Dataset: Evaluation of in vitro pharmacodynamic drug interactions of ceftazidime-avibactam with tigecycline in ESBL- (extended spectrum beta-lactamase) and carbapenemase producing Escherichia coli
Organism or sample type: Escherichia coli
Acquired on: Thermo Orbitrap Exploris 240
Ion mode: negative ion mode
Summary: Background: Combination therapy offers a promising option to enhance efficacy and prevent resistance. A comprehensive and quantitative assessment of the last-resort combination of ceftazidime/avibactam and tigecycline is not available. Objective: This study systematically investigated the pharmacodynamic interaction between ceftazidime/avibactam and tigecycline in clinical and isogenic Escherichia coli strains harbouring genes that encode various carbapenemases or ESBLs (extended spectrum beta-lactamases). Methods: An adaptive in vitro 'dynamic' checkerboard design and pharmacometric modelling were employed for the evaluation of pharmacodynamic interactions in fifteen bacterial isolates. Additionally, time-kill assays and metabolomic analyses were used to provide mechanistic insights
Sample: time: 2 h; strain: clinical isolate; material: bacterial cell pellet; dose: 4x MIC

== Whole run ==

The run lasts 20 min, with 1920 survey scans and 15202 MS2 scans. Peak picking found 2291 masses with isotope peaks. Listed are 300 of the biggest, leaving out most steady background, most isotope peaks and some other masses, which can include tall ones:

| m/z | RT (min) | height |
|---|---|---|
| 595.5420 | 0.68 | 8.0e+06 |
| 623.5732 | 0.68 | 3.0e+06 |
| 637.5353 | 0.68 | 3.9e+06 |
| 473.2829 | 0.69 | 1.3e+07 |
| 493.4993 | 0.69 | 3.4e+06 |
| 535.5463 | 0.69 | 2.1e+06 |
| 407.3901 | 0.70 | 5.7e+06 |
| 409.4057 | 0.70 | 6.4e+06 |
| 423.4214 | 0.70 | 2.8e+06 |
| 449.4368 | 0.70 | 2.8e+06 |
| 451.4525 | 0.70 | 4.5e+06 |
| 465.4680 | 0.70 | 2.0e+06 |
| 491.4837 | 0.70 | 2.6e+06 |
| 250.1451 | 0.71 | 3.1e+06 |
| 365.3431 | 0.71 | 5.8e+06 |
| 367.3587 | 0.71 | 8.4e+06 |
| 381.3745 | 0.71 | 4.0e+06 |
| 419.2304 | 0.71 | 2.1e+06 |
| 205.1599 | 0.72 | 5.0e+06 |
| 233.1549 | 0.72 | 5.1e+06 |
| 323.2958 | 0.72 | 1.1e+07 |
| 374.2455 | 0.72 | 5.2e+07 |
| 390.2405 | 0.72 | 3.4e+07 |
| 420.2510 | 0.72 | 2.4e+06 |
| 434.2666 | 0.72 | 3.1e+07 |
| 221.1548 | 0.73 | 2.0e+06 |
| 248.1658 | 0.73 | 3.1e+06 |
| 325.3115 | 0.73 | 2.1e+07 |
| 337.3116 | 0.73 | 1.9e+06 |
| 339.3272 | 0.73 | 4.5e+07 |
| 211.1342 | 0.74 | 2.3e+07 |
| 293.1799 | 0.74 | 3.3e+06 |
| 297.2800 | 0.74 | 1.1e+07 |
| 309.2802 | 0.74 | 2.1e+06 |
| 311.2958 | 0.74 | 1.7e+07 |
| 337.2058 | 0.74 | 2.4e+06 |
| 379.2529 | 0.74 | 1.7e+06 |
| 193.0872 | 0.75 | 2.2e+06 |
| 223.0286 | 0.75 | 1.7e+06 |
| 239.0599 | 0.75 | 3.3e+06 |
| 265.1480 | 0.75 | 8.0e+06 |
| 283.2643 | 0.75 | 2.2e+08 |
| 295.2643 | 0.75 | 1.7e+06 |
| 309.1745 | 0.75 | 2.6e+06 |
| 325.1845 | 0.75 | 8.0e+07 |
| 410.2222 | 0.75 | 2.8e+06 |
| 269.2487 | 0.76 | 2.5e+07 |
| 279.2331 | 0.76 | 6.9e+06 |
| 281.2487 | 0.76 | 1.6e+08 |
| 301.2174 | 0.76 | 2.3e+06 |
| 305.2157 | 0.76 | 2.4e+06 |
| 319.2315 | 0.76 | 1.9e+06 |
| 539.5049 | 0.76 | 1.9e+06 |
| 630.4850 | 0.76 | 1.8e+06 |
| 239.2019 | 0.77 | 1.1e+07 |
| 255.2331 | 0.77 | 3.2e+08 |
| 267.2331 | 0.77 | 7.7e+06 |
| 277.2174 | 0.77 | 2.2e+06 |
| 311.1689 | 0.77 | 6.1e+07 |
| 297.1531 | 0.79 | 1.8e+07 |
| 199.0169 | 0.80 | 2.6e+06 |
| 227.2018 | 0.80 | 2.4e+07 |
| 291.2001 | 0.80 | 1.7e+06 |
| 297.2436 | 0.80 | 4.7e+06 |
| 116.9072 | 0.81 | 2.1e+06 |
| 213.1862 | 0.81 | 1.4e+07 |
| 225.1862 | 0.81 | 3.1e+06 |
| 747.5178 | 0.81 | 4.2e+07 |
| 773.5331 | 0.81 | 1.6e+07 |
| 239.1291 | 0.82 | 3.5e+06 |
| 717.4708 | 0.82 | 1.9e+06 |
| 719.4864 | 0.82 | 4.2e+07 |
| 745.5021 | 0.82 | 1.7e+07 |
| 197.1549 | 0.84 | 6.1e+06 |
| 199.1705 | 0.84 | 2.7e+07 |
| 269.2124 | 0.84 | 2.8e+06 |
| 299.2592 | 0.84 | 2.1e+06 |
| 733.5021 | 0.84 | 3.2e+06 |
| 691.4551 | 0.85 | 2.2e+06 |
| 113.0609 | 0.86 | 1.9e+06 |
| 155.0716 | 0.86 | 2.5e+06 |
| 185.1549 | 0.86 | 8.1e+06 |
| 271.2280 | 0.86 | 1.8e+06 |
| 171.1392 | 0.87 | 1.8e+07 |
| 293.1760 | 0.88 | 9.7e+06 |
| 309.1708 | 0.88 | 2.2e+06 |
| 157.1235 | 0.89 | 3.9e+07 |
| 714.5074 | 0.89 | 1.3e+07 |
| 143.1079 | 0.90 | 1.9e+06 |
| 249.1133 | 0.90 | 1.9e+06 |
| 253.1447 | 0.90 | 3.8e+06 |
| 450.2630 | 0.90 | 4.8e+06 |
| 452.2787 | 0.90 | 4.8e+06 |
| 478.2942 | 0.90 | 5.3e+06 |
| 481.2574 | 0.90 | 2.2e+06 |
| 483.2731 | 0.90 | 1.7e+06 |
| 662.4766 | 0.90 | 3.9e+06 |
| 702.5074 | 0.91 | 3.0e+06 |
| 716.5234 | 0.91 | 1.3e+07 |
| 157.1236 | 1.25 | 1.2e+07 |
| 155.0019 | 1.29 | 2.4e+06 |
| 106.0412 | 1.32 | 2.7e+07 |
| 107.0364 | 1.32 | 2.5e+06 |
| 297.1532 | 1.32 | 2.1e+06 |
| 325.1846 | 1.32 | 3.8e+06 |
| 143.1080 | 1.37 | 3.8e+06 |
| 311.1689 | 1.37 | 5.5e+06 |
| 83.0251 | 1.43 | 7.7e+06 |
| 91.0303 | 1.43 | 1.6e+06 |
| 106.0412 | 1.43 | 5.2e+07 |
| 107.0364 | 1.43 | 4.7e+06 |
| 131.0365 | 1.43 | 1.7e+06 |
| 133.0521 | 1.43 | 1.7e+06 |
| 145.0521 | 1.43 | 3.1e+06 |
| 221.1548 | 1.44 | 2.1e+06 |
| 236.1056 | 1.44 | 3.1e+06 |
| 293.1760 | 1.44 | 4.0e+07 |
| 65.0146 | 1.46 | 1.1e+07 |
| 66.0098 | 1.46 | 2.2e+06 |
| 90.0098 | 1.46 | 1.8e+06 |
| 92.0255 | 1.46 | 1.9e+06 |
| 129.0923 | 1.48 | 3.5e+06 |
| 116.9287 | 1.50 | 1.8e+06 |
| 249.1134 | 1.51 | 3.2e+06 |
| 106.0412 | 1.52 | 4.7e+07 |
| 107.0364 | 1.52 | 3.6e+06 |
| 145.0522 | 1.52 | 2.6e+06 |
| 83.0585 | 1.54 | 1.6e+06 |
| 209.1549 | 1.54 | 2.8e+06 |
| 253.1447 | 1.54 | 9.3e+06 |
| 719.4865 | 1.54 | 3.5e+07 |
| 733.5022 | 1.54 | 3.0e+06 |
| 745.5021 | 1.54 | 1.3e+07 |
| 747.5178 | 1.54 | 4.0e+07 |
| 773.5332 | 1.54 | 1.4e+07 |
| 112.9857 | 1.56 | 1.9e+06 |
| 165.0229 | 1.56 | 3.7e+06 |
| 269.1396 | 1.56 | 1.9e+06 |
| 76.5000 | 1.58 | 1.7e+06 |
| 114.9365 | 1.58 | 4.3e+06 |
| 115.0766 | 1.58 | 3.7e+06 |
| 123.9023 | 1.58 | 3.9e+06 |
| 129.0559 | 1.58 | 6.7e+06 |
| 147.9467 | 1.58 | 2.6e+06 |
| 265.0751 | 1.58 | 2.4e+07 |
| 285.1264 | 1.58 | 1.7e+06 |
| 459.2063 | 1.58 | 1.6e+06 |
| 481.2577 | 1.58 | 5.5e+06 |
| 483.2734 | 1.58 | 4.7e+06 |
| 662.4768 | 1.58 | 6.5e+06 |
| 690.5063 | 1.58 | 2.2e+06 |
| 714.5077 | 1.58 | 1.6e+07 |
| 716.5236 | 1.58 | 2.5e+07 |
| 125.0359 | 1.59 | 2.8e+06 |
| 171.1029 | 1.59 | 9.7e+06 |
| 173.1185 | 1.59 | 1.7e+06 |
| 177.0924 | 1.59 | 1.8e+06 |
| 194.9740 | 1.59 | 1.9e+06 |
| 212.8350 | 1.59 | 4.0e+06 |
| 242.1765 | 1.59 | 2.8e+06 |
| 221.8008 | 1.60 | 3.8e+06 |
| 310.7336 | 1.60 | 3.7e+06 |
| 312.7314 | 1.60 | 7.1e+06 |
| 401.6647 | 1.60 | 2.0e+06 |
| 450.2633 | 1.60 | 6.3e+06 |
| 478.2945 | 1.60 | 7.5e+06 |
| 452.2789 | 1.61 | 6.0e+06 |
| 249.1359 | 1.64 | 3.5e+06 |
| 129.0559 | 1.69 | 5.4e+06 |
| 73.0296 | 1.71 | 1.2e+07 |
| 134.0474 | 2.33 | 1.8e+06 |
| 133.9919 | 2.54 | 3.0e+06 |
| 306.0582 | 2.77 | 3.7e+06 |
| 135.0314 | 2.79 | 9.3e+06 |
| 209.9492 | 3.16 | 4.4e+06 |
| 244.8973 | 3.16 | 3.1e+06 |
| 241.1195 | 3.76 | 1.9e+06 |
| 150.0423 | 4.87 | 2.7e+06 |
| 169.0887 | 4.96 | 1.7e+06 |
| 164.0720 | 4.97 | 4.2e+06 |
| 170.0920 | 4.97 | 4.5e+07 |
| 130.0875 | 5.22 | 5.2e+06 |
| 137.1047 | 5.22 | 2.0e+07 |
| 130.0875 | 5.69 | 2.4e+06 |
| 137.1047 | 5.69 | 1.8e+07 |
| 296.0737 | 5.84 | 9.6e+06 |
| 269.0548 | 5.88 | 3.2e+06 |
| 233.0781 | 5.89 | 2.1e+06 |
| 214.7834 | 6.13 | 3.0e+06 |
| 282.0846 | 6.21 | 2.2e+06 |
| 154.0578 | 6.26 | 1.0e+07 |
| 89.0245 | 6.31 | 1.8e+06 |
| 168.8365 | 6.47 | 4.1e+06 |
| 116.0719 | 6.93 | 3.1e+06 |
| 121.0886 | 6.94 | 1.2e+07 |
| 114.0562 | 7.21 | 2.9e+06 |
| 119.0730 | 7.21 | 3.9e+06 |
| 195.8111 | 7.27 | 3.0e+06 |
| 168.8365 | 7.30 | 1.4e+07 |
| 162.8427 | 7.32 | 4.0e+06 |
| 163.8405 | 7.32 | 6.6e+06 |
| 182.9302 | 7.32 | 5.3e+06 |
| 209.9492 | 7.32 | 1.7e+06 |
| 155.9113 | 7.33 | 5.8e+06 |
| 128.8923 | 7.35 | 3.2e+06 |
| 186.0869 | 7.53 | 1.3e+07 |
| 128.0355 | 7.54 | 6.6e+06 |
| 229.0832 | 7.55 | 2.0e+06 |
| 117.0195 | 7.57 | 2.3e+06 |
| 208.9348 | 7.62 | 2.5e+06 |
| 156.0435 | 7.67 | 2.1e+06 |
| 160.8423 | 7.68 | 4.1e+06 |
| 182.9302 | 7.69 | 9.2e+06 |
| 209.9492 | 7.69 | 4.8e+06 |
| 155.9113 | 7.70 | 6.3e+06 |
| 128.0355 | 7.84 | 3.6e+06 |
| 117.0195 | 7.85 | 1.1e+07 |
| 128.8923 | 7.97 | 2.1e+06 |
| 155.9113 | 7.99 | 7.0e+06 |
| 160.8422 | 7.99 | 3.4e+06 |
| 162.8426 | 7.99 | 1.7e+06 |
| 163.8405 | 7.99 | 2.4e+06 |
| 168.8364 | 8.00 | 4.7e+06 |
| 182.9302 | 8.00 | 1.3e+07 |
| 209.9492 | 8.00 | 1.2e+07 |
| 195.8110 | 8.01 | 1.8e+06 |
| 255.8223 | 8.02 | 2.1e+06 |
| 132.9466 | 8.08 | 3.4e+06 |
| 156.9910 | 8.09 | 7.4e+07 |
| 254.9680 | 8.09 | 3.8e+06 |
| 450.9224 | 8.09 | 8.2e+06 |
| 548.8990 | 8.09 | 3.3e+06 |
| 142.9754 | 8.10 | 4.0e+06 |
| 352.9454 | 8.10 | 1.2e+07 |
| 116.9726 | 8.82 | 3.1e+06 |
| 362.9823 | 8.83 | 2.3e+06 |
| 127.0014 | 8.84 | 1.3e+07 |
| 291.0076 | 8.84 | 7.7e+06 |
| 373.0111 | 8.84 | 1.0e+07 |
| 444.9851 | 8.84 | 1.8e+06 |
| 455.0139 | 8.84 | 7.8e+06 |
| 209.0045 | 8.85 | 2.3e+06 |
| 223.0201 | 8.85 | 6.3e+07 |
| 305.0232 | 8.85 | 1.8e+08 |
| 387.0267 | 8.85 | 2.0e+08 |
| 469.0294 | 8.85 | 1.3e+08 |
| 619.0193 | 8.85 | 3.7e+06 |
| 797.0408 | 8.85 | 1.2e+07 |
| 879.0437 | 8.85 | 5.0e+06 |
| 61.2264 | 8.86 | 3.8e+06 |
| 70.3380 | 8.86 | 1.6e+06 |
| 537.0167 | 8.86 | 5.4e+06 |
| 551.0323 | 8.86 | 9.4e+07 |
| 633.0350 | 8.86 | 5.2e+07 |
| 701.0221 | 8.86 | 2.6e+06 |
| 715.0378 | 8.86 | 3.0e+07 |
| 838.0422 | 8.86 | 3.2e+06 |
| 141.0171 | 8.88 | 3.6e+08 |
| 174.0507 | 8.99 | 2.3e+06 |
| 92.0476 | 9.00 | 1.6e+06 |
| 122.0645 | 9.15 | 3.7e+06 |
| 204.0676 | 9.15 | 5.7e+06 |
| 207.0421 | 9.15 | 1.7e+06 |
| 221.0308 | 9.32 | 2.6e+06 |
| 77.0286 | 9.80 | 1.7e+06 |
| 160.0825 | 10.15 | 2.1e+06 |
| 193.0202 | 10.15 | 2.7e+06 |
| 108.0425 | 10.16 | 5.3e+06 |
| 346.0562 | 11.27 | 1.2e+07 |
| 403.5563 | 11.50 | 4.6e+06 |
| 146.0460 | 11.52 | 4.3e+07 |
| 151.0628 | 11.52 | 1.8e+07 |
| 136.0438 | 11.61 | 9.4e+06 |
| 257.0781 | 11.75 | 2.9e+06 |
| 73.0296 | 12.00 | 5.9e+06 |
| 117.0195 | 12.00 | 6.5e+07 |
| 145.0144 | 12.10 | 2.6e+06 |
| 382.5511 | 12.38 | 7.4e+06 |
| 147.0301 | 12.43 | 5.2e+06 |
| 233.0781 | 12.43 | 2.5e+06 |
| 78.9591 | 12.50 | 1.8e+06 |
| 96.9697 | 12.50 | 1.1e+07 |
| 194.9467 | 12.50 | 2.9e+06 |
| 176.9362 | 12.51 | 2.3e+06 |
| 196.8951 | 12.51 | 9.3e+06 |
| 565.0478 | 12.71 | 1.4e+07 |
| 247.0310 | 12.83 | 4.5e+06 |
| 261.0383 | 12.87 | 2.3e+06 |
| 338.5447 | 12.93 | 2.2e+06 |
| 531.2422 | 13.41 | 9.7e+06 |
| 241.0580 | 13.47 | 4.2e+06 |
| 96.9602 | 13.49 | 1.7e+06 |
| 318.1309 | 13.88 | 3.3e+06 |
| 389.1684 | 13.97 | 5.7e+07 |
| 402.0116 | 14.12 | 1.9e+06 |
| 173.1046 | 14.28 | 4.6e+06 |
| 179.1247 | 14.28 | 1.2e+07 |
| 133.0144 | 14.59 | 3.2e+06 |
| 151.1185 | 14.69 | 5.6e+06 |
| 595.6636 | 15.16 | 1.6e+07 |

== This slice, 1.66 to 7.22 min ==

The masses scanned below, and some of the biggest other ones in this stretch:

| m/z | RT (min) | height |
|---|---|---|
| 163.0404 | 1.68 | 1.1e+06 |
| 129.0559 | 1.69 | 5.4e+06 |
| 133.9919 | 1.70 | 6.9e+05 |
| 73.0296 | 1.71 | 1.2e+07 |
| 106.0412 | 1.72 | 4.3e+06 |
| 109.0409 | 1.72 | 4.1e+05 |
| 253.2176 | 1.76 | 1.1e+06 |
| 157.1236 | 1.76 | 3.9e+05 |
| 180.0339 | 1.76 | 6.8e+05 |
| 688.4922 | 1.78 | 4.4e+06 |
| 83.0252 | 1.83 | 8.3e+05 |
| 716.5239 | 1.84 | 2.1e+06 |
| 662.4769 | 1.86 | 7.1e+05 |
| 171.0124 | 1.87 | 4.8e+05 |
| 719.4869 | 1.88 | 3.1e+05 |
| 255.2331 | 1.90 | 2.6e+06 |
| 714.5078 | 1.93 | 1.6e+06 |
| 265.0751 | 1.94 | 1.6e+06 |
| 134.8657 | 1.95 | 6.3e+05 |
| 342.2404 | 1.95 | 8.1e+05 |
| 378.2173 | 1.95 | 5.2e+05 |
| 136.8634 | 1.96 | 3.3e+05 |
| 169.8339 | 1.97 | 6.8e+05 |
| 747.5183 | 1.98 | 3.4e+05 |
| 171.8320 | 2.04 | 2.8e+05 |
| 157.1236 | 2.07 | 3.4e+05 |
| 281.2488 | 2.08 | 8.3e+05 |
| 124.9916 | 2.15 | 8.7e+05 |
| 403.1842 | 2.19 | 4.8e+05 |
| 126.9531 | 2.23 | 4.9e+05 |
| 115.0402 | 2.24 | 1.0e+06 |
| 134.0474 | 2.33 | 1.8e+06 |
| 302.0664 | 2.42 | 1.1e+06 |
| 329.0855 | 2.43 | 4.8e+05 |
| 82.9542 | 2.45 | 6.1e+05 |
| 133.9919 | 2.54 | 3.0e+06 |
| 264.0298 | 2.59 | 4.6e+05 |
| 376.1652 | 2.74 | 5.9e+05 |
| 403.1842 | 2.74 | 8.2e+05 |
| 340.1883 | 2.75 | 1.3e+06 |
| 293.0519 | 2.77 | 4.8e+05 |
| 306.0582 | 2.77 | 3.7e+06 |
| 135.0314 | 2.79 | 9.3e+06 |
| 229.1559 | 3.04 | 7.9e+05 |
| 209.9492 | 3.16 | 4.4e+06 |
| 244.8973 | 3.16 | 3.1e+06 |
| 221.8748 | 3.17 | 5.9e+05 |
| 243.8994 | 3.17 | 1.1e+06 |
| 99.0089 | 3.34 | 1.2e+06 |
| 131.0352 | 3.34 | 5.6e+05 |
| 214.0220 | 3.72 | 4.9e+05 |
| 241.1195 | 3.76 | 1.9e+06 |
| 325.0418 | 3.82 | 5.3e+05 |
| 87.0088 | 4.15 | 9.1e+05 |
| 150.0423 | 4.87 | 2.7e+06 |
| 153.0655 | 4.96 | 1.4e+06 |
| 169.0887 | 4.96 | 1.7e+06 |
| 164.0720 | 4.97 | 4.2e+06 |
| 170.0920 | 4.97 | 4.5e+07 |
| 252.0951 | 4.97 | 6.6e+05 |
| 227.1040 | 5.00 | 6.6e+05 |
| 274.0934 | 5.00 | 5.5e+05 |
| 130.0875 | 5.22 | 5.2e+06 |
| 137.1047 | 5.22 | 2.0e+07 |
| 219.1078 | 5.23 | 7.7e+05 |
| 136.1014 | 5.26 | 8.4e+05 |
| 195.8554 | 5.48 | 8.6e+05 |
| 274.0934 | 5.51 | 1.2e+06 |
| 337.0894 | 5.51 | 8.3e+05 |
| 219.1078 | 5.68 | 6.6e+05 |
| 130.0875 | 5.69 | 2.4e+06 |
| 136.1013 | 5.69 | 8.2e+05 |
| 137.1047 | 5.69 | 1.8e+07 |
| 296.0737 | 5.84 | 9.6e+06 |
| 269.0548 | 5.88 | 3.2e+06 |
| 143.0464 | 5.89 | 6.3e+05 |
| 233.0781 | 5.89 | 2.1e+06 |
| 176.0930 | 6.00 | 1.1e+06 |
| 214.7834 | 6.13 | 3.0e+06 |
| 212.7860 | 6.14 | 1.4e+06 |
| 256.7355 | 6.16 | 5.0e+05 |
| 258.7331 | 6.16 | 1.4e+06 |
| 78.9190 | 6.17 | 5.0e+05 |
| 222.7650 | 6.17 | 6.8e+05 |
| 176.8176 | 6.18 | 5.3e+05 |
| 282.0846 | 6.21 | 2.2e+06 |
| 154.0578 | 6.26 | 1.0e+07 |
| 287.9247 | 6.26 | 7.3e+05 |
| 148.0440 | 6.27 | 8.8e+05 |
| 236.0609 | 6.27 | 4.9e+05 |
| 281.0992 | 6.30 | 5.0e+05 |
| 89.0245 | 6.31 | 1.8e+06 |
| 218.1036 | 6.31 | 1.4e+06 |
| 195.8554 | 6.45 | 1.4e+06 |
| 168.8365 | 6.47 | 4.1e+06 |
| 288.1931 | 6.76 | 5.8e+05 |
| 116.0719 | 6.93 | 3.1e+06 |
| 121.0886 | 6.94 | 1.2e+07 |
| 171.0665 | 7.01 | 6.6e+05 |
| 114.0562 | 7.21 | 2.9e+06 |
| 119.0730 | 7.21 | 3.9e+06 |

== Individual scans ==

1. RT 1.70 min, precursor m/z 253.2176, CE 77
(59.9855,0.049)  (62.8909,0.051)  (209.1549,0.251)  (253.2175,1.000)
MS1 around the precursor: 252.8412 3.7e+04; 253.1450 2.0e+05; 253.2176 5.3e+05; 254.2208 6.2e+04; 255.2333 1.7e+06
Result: Composition C16H29O2-; not identified further. Possibly formed in the source.
Assigned peaks: 253.2175 C16H29O2- (precursor) | 209.1549 C13H21O2- (C3H8 lost)

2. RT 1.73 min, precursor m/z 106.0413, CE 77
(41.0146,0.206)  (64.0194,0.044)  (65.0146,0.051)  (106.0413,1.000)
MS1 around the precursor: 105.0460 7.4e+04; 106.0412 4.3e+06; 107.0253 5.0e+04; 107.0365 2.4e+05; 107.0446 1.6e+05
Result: Composition C5H4N3-; not identified further.
Assigned peaks: 106.0413 C5H4N3- (precursor) | 65.0146 C3HN2- (C2H3N lost) | 64.0194 C4H2N- (CH2N2 lost)

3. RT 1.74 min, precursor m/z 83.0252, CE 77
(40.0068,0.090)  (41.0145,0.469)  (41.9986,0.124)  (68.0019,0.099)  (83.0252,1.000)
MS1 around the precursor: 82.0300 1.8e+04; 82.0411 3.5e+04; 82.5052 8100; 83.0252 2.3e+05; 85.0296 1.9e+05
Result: Ion C3H3N2O-, likely [M-H]- of C3H4N2O; structure open.
Possible structures for C3H4N2O [M-H]- (probability): N-cyanoacetamide, CC(=O)NC#N, p=0.43 | something else, p=0.57
Assigned peaks: 83.0252 C3H3N2O- (precursor) | 68.0019 C2N2O-• | 41.9986 CNO- (C2H3N lost)

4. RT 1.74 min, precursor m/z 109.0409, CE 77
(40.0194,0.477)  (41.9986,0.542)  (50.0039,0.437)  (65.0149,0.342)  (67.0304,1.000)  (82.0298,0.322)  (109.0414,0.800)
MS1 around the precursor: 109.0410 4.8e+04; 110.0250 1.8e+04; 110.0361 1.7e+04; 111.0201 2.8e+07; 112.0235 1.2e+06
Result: Composition C5H5N2O-; not identified further.
Assigned peaks: 109.0414 C5H5N2O- (precursor) | 82.0298 C4H4NO- (HCN lost) | 67.0304 C3H3N2- (C2H2O lost) | 65.0149 C3HN2- (C2H4O lost) | 50.0039 C3N- (C2H5NO lost) | 41.9986 CNO- (C4H5N lost) | 40.0194 C2H2N- (C3H3NO lost)

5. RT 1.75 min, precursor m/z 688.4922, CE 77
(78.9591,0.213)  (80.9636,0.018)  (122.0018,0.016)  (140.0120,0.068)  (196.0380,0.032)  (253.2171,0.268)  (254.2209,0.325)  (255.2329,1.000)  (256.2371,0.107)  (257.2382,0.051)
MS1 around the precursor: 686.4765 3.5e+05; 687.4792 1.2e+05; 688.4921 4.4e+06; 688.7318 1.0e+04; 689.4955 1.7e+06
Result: phosphatidylethanolamine; PE 16:0_16:1; C37H72NO8P; [M-H]-.
Assigned peaks: 255.2329 C16H31O2- | 253.2171 C16H29O2- | 140.0120 C2H7NO4P- | 78.9591 O3P-

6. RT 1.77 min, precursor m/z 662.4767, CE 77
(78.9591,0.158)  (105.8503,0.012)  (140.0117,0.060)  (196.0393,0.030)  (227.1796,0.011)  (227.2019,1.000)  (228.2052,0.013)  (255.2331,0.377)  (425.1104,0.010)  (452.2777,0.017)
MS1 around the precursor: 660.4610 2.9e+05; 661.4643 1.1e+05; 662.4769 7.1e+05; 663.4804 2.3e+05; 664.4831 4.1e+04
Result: The fragments point to phosphatidylethanolamine: PE 14:0_16:0, C35H70NO8P, [M-H]-.
Assigned peaks: 255.2331 C16H31O2- | 227.2019 C14H27O2- | 140.0117 C2H7NO4P- | 78.9591 O3P-

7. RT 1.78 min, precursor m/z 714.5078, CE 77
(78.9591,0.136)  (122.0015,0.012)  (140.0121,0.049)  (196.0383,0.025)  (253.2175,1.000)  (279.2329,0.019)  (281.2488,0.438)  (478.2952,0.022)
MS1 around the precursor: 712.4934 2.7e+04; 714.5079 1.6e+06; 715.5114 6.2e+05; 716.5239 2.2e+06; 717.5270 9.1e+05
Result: phosphatidylethanolamine; PE 16:1_18:1; C39H74NO8P; [M-H]-.
Assigned peaks: 281.2488 C18H33O2- | 253.2175 C16H29O2- | 140.0121 C2H7NO4P- | 78.9591 O3P-

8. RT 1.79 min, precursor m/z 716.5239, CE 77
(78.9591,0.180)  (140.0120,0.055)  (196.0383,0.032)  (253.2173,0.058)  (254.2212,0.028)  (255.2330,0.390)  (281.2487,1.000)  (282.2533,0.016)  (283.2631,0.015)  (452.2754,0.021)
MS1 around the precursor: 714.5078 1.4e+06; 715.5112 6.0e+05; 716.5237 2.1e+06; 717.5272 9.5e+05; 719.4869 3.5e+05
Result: [M-H]- of PE 16:0_18:1, C39H76NO8P (rule-based lipid annotation).
Assigned peaks: 281.2487 C18H33O2- | 255.2330 C16H31O2- | 253.2173 C16H29O2- | 140.0120 C2H7NO4P- | 78.9591 O3P-

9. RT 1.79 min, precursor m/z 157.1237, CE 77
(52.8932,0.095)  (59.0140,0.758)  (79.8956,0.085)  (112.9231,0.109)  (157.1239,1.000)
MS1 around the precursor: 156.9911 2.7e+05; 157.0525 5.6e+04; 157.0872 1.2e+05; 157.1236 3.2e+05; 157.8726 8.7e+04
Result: Ion C9H17O2-, likely [M-H]- of C9H18O2; structure open. The spectrum may be mixed.
Possible structures for C9H18O2 [M-H]- (probability): Heptyl acetate, CCCCCCCOC(C)=O, p=0.28 | something else, p=0.72
Assigned peaks: 157.1239 C9H17O2- (precursor) | 59.0140 C2H3O2- (C7H14 lost)

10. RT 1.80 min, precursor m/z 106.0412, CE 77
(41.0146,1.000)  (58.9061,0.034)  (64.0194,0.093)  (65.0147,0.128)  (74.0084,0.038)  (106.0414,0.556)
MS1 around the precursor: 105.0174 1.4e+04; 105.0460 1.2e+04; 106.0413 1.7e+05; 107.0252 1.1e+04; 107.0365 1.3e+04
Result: Composition C5H4N3-; not identified further.
Assigned peaks: 106.0414 C5H4N3- (precursor) | 65.0147 C3HN2- (C2H3N lost) | 64.0194 C4H2N- (CH2N2 lost)

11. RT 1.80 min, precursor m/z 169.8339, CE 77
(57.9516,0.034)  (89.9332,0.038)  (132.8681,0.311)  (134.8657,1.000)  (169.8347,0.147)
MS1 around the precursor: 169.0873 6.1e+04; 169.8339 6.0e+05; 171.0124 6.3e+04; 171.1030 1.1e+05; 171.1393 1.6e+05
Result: Likely inorganic or metal-containing ion.

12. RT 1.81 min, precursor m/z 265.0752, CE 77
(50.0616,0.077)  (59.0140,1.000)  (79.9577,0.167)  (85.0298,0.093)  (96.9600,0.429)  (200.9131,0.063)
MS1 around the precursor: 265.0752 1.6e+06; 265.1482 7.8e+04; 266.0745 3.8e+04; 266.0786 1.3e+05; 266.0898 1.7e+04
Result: Ion C10H17O6S-, likely [M-H]- of C10H18O6S; structure open. A better scan would help confirm this.
Assigned peaks: 96.9600 HO4S- (C10H16O2 lost) | 85.0298 C4H5O2- (C6H12O4S lost) | 59.0140 C2H3O2-

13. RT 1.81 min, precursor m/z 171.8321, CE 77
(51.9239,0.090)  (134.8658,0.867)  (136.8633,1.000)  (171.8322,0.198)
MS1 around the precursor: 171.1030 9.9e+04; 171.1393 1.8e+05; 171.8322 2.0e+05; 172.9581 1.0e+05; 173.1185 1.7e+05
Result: Likely inorganic or metal-containing ion. A better scan would help confirm this.

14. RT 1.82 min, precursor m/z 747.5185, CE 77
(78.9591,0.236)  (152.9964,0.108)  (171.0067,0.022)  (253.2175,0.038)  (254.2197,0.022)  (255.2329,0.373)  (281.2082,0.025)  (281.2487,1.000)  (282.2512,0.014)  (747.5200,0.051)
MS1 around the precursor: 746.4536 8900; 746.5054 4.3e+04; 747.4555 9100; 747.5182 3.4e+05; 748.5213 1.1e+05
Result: The fragments point to phosphatidylglycerol (or its isomer BMP): PG 16:0_18:1, C40H77O10P, [M-H]-.
Assigned peaks: 747.5200 C40H76O10P- (precursor) | 281.2487 C18H33O2- | 255.2329 C16H31O2- | 152.9964 C3H6O5P- | 78.9591 O3P-

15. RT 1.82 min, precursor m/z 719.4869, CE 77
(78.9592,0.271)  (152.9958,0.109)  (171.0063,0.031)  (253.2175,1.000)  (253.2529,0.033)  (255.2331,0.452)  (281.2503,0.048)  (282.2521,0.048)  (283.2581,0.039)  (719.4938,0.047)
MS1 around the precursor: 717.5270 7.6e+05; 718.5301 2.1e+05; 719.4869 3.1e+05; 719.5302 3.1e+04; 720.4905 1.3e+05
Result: Lipid: PG 16:0_16:1 (C38H73O10P, [M-H]-). Double-bond positions are not determined.
Assigned peaks: 719.4938 C38H72O10P- (precursor) | 255.2331 C16H31O2- | 253.2175 C16H29O2- | 152.9958 C3H6O5P- | 78.9592 O3P-

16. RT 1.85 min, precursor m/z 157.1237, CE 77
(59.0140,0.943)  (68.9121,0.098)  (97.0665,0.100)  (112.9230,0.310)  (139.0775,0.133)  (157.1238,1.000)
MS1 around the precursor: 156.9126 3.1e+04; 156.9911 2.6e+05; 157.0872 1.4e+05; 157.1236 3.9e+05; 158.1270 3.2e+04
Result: Ion C9H17O2-, likely [M-H]- of C9H18O2; structure open. The spectrum may be mixed.
Assigned peaks: 157.1238 C9H17O2- (precursor) | 97.0665 C6H9O- (C3H8O lost) | 59.0140 C2H3O2- (C7H14 lost)

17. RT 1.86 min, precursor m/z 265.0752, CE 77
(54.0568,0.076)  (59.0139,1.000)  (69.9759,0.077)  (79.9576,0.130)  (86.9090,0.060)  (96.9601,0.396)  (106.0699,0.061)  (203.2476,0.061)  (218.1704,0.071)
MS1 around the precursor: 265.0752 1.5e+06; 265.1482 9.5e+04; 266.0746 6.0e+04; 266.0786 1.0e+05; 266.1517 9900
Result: Ion formula probably C10H17O6S-. A better scan would help confirm this.
Assigned peaks: 96.9601 HO4S- (C10H16O2 lost) | 59.0139 C2H3O2-

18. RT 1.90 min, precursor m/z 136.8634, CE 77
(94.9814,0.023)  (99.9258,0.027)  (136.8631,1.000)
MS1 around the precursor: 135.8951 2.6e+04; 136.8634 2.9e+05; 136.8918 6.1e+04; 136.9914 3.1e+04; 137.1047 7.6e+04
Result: Likely inorganic or metal-containing ion. A better scan would help confirm this.

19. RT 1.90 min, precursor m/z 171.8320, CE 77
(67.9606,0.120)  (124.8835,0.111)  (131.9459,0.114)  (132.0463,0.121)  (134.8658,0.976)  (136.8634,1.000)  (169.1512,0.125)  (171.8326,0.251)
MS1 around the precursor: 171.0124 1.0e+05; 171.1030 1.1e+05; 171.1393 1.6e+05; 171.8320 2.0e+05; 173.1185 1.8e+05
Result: Likely inorganic or metal-containing ion.

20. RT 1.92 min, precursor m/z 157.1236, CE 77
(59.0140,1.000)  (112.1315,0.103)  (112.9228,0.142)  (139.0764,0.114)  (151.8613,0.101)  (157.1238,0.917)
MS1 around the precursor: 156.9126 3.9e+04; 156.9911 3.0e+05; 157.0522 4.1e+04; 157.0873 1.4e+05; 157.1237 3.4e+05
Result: Ion C9H17O2-, likely [M-H]- of C9H18O2; structure open. The spectrum may be mixed.
Possible structures for C9H18O2 [M-H]- (probability): Heptyl acetate, CCCCCCCOC(C)=O, p=0.28 | something else, p=0.72
Assigned peaks: 157.1238 C9H17O2- (precursor) | 59.0140 C2H3O2- (C7H14 lost)

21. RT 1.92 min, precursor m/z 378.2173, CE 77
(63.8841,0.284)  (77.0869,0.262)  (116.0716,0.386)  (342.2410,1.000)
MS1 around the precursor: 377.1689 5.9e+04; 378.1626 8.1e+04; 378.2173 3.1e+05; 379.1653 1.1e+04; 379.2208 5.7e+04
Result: Ion C17H33ClN3O4-, likely [M+Cl]- of C17H33N3O4; structure open. A better scan would help confirm this.
Assigned peaks: 342.2410 C17H32N3O4- (HCl lost) | 116.0716 C5H10NO2-

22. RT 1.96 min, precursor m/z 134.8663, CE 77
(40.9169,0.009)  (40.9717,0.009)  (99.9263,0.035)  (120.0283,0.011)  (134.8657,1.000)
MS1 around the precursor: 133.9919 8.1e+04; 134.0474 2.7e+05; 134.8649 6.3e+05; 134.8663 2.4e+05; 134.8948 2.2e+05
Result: Likely inorganic or metal-containing ion.

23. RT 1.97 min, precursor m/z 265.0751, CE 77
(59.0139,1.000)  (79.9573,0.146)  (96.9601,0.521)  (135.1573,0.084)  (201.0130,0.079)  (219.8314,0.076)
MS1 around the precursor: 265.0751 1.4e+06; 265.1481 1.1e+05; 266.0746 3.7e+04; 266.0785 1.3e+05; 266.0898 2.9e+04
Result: Ion C10H17O6S-, likely [M-H]- of C10H18O6S; structure open. A better scan would help confirm this.
Assigned peaks: 96.9601 HO4S- (C10H16O2 lost) | 59.0139 C2H3O2-

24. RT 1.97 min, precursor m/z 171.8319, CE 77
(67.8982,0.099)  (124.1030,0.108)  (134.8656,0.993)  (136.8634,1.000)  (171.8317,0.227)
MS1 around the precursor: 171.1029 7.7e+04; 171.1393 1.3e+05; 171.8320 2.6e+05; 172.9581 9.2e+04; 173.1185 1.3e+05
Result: Likely inorganic or metal-containing ion. A better scan would help confirm this.

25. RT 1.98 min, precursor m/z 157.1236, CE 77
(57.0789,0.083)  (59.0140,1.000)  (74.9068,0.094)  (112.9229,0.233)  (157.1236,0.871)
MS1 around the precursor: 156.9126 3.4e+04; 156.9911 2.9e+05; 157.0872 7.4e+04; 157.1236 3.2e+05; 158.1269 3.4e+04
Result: Ion C9H17O2-, likely [M-H]- of C9H18O2; structure open.
Assigned peaks: 157.1236 C9H17O2- (precursor) | 59.0140 C2H3O2- (C7H14 lost)

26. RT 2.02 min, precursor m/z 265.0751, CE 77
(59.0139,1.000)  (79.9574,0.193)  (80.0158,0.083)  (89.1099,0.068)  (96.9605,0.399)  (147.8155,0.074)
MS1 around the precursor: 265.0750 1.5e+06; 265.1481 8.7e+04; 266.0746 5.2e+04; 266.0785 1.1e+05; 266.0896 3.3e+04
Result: Ion formula probably C10H17O6S-. A better scan would help confirm this.
Assigned peaks: 96.9605 HO4S- (C10H16O2 lost) | 59.0139 C2H3O2-

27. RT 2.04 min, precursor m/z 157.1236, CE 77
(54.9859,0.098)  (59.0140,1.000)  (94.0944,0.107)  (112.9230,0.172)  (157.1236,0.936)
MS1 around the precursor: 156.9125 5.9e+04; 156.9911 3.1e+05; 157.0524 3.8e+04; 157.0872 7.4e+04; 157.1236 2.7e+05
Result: Ion C9H17O2-, likely [M-H]- of C9H18O2; structure open. The spectrum may be mixed.
Possible structures for C9H18O2 [M-H]- (probability): Heptyl acetate, CCCCCCCOC(C)=O, p=0.28 | something else, p=0.72
Assigned peaks: 157.1236 C9H17O2- (precursor) | 59.0140 C2H3O2- (C7H14 lost)

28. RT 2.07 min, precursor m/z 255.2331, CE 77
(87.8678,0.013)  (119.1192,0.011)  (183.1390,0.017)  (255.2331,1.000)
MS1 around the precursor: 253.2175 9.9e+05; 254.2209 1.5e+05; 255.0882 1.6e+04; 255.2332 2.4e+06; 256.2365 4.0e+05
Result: Composition C16H31O2-; not identified further. Possibly formed in the source.

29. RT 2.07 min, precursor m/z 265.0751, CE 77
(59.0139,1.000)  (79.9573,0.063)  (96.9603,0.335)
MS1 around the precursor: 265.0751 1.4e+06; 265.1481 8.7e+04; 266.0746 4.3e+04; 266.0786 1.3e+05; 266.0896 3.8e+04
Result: Composition C10H17O6S-; not identified further. A better scan would help confirm this.
Assigned peaks: 96.9603 HO4S- (C10H16O2 lost) | 59.0139 C2H3O2-

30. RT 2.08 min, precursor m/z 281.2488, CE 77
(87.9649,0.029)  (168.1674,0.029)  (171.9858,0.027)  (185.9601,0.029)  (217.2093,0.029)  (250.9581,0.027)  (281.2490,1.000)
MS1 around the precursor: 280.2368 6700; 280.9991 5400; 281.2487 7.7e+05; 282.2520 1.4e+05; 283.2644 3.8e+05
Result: Ion formula probably C18H33O2-. Possibly formed in the source.

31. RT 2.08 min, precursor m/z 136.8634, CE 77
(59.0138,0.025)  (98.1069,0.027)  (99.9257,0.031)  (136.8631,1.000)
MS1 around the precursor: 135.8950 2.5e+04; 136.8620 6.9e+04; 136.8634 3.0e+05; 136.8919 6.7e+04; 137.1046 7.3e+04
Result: Likely inorganic or metal-containing ion. A better scan would help confirm this.

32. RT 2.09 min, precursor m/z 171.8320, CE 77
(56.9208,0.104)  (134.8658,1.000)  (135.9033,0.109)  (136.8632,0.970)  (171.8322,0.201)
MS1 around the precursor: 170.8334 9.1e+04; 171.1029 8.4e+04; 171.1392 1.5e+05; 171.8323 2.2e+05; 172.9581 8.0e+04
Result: Likely inorganic or metal-containing ion.

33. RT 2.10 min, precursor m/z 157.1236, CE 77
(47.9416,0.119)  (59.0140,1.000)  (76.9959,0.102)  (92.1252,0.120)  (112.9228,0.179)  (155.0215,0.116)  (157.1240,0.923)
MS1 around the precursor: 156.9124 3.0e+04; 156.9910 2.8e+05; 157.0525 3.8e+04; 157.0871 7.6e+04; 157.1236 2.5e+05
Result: Ion C9H17O2-, likely [M-H]- of C9H18O2; structure open. A better scan would help confirm this. The spectrum may be mixed.
Possible structures for C9H18O2 [M-H]- (probability): Heptyl acetate, CCCCCCCOC(C)=O, p=0.31 | something else, p=0.69
Assigned peaks: 157.1240 C9H17O2- (precursor) | 59.0140 C2H3O2- (C7H14 lost)

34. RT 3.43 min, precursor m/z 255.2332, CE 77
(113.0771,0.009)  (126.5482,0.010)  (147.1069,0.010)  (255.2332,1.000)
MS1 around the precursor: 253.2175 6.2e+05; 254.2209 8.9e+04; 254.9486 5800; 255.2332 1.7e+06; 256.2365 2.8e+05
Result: Composition C16H31O2-; not identified further. A better scan would help confirm this.

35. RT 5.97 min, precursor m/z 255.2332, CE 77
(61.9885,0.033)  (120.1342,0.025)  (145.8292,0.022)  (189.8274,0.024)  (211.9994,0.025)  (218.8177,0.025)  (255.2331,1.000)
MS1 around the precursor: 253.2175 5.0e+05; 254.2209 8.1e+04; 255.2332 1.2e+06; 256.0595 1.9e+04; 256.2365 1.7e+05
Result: Ion formula probably C16H31O2-.

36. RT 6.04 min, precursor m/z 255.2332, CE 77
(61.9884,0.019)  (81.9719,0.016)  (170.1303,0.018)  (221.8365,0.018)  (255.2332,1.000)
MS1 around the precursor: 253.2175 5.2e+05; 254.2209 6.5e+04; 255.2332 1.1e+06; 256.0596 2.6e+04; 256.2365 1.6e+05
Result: Composition C16H31O2-; not identified further.

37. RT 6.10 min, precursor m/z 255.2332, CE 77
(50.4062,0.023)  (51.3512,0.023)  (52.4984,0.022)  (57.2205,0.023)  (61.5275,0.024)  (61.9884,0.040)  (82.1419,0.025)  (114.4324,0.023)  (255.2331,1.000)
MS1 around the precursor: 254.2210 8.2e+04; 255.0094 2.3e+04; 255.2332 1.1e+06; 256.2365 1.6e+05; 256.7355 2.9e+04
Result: Composition C16H31O2-; not identified further. A better scan would help confirm this.

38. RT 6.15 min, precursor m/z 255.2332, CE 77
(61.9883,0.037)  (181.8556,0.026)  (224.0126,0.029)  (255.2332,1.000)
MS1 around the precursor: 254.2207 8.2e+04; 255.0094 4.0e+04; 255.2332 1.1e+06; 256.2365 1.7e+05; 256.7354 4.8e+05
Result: Composition C16H31O2-; not identified further.

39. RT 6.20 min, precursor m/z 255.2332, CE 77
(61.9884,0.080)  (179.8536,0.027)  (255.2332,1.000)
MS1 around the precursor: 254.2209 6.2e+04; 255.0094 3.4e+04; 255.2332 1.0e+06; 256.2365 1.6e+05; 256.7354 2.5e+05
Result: Composition C16H31O2-; not identified further. A better scan would help confirm this.

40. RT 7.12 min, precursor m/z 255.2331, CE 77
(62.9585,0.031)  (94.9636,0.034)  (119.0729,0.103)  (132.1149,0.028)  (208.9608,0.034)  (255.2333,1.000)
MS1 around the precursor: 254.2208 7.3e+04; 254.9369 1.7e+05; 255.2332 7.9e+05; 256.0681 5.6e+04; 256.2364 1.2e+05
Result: Ion formula probably C16H31O2-.

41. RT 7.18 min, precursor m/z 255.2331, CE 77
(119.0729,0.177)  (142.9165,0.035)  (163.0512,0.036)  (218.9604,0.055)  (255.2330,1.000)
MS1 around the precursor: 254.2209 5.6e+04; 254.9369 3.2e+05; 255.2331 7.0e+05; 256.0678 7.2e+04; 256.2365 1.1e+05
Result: Composition C16H31O2-; not identified further.

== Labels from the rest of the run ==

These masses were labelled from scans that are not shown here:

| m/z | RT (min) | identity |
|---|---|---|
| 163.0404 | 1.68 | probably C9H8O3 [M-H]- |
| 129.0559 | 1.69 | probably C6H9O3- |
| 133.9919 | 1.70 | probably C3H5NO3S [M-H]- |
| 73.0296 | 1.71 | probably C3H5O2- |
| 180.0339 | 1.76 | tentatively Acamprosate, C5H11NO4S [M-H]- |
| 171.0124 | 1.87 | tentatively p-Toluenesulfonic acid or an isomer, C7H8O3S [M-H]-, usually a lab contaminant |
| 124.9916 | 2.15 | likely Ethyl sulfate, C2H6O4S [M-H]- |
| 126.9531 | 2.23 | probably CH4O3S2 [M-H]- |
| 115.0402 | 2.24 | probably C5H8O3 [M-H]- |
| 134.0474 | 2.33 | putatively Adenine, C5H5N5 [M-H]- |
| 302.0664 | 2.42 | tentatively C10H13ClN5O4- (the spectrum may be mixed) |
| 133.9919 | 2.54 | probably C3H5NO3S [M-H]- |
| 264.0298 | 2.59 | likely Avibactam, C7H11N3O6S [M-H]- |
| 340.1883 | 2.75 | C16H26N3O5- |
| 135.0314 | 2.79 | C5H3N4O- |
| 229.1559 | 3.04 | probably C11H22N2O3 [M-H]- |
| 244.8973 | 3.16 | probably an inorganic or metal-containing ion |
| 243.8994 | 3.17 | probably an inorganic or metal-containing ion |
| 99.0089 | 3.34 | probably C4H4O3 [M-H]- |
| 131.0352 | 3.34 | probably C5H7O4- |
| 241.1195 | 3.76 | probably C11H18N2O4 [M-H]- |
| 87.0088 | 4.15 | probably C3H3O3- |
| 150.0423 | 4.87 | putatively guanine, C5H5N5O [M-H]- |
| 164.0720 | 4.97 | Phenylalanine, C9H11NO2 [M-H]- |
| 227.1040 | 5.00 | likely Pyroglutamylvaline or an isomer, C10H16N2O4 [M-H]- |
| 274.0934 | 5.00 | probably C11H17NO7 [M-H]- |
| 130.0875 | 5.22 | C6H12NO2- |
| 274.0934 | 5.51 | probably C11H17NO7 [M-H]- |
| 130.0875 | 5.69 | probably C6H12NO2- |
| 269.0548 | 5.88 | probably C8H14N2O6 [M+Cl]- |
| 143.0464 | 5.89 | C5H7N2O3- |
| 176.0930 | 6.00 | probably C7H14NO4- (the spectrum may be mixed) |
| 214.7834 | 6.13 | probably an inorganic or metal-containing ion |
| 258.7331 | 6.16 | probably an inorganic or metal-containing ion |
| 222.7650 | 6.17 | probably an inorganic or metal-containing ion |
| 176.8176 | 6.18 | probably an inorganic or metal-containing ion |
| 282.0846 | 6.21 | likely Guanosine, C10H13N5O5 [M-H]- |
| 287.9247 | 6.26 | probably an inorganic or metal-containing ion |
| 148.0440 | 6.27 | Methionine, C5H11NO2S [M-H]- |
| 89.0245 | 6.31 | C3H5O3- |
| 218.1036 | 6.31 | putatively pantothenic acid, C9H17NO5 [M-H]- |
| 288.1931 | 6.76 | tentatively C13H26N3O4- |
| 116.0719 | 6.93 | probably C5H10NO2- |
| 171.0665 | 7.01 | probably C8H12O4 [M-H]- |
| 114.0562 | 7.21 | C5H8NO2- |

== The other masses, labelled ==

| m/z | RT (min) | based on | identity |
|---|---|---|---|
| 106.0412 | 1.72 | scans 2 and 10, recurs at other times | C5H4N3- (perhaps background, or a peak's tail) |
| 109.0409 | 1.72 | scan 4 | C5H5N2O- |
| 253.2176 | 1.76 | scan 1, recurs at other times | C16H29O2- (perhaps background, or a peak's tail) |
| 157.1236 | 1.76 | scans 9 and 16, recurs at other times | probably C9H18O2 [M-H]- (the spectrum may be mixed) (perhaps background, or a peak's tail) |
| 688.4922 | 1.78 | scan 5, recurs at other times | PE 16:0_16:1, C37H72NO8P [M-H]- (perhaps background, or a peak's tail) |
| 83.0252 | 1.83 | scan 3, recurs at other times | probably C3H4N2O [M-H]- (perhaps background, or a peak's tail) |
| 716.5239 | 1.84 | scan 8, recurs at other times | PE 16:0_18:1, C39H76NO8P [M-H]- (perhaps background, or a peak's tail) |
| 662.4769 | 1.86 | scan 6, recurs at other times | PE 14:0_16:0, C35H70NO8P [M-H]- (perhaps background, or a peak's tail) |
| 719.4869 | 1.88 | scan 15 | PG 16:0_16:1 or its isomer BMP, C38H73O10P [M-H]- |
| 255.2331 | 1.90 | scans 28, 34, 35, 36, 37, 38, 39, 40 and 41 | probably C16H31O2- |
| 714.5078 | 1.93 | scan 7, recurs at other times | PE 16:1_18:1, C39H74NO8P [M-H]- (perhaps background, or a peak's tail) |
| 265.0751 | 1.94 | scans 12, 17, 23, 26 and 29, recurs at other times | probably C10H18O6S [M-H]- (perhaps background, or a peak's tail) |
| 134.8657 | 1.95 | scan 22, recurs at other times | probably an inorganic or metal-containing ion (perhaps background, or a peak's tail) |
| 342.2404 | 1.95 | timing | probably [M-H]- of the molecule that gives 378.2173 (C17H33N3O4) |
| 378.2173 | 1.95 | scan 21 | probably C17H33N3O4 [M+Cl]- |
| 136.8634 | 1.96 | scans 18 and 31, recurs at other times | probably an inorganic or metal-containing ion (perhaps background, or a peak's tail) |
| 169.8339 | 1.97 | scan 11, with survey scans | probably an isotope peak of 167.8369 |
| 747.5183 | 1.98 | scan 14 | PG 16:0_18:1 or its isomer BMP, C40H77O10P [M-H]- |
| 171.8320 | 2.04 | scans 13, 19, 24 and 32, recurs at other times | probably an inorganic or metal-containing ion (perhaps background, or a peak's tail) |
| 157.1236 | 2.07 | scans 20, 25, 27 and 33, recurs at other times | probably C9H18O2 [M-H]- (the spectrum may be mixed) (perhaps background, or a peak's tail) |
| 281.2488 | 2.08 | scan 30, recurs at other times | tentatively C18H33O2- (perhaps background, or a peak's tail) |
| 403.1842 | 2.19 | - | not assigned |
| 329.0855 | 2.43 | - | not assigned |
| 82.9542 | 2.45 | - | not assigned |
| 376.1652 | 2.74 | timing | probably [M+Cl]- of the molecule that gives 340.1883 (C16H27N3O5) |
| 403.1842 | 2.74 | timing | probably [M+NO3]- of the molecule that gives 340.1883 (C16H27N3O5) |
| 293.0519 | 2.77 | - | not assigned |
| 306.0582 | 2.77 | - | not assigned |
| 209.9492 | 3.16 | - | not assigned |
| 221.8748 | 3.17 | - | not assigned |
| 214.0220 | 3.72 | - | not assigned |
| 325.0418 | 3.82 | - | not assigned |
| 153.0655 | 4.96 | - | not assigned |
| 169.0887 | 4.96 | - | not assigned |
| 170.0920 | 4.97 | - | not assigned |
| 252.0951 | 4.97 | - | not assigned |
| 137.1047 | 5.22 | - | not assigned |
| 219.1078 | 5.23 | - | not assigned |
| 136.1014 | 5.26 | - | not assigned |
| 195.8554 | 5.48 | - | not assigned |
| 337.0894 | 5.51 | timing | probably [M+NO3]- of the molecule that gives 274.0934 (C11H17NO7) |
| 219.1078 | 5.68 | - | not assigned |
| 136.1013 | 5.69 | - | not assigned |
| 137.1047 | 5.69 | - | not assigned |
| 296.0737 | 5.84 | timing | probably [M+NO3]- of the molecule that gives 269.0548 (C8H14N2O6) |
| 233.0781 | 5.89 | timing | probably [M-H]- of the molecule that gives 269.0548 (C8H14N2O6) |
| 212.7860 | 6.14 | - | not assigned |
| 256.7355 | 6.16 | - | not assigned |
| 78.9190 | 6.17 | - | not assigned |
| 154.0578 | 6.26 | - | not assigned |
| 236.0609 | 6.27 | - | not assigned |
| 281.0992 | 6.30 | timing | probably [M+NO3]- of the molecule that gives 218.1036 (putatively pantothenic acid) |
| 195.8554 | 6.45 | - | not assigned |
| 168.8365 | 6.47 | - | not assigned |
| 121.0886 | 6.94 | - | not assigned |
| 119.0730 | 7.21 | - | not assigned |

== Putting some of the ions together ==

- At 1.95 min, 2 masses probably come from one molecule, C17H33N3O4: 378.2173 [M+Cl]- and 342.2404 [M-H]-.
- At 2.75 min, 3 masses probably come from one molecule, C16H27N3O5: 340.1883 [M-H]-, 376.1652 [M+Cl]- and 403.1842 [M+NO3]-.
- At 5.51 min, 2 masses probably come from one molecule, C11H17NO7: 274.0934 [M-H]- and 337.0894 [M+NO3]-.
- At 5.88 min, 3 masses probably come from one molecule, C8H14N2O6: 269.0548 [M+Cl]-, 233.0781 [M-H]- and 296.0737 [M+NO3]-.
- At 6.31 min, 2 masses probably come from one molecule, putatively pantothenic acid (C9H17NO5): 218.1036 [M-H]- and 281.0992 [M+NO3]-.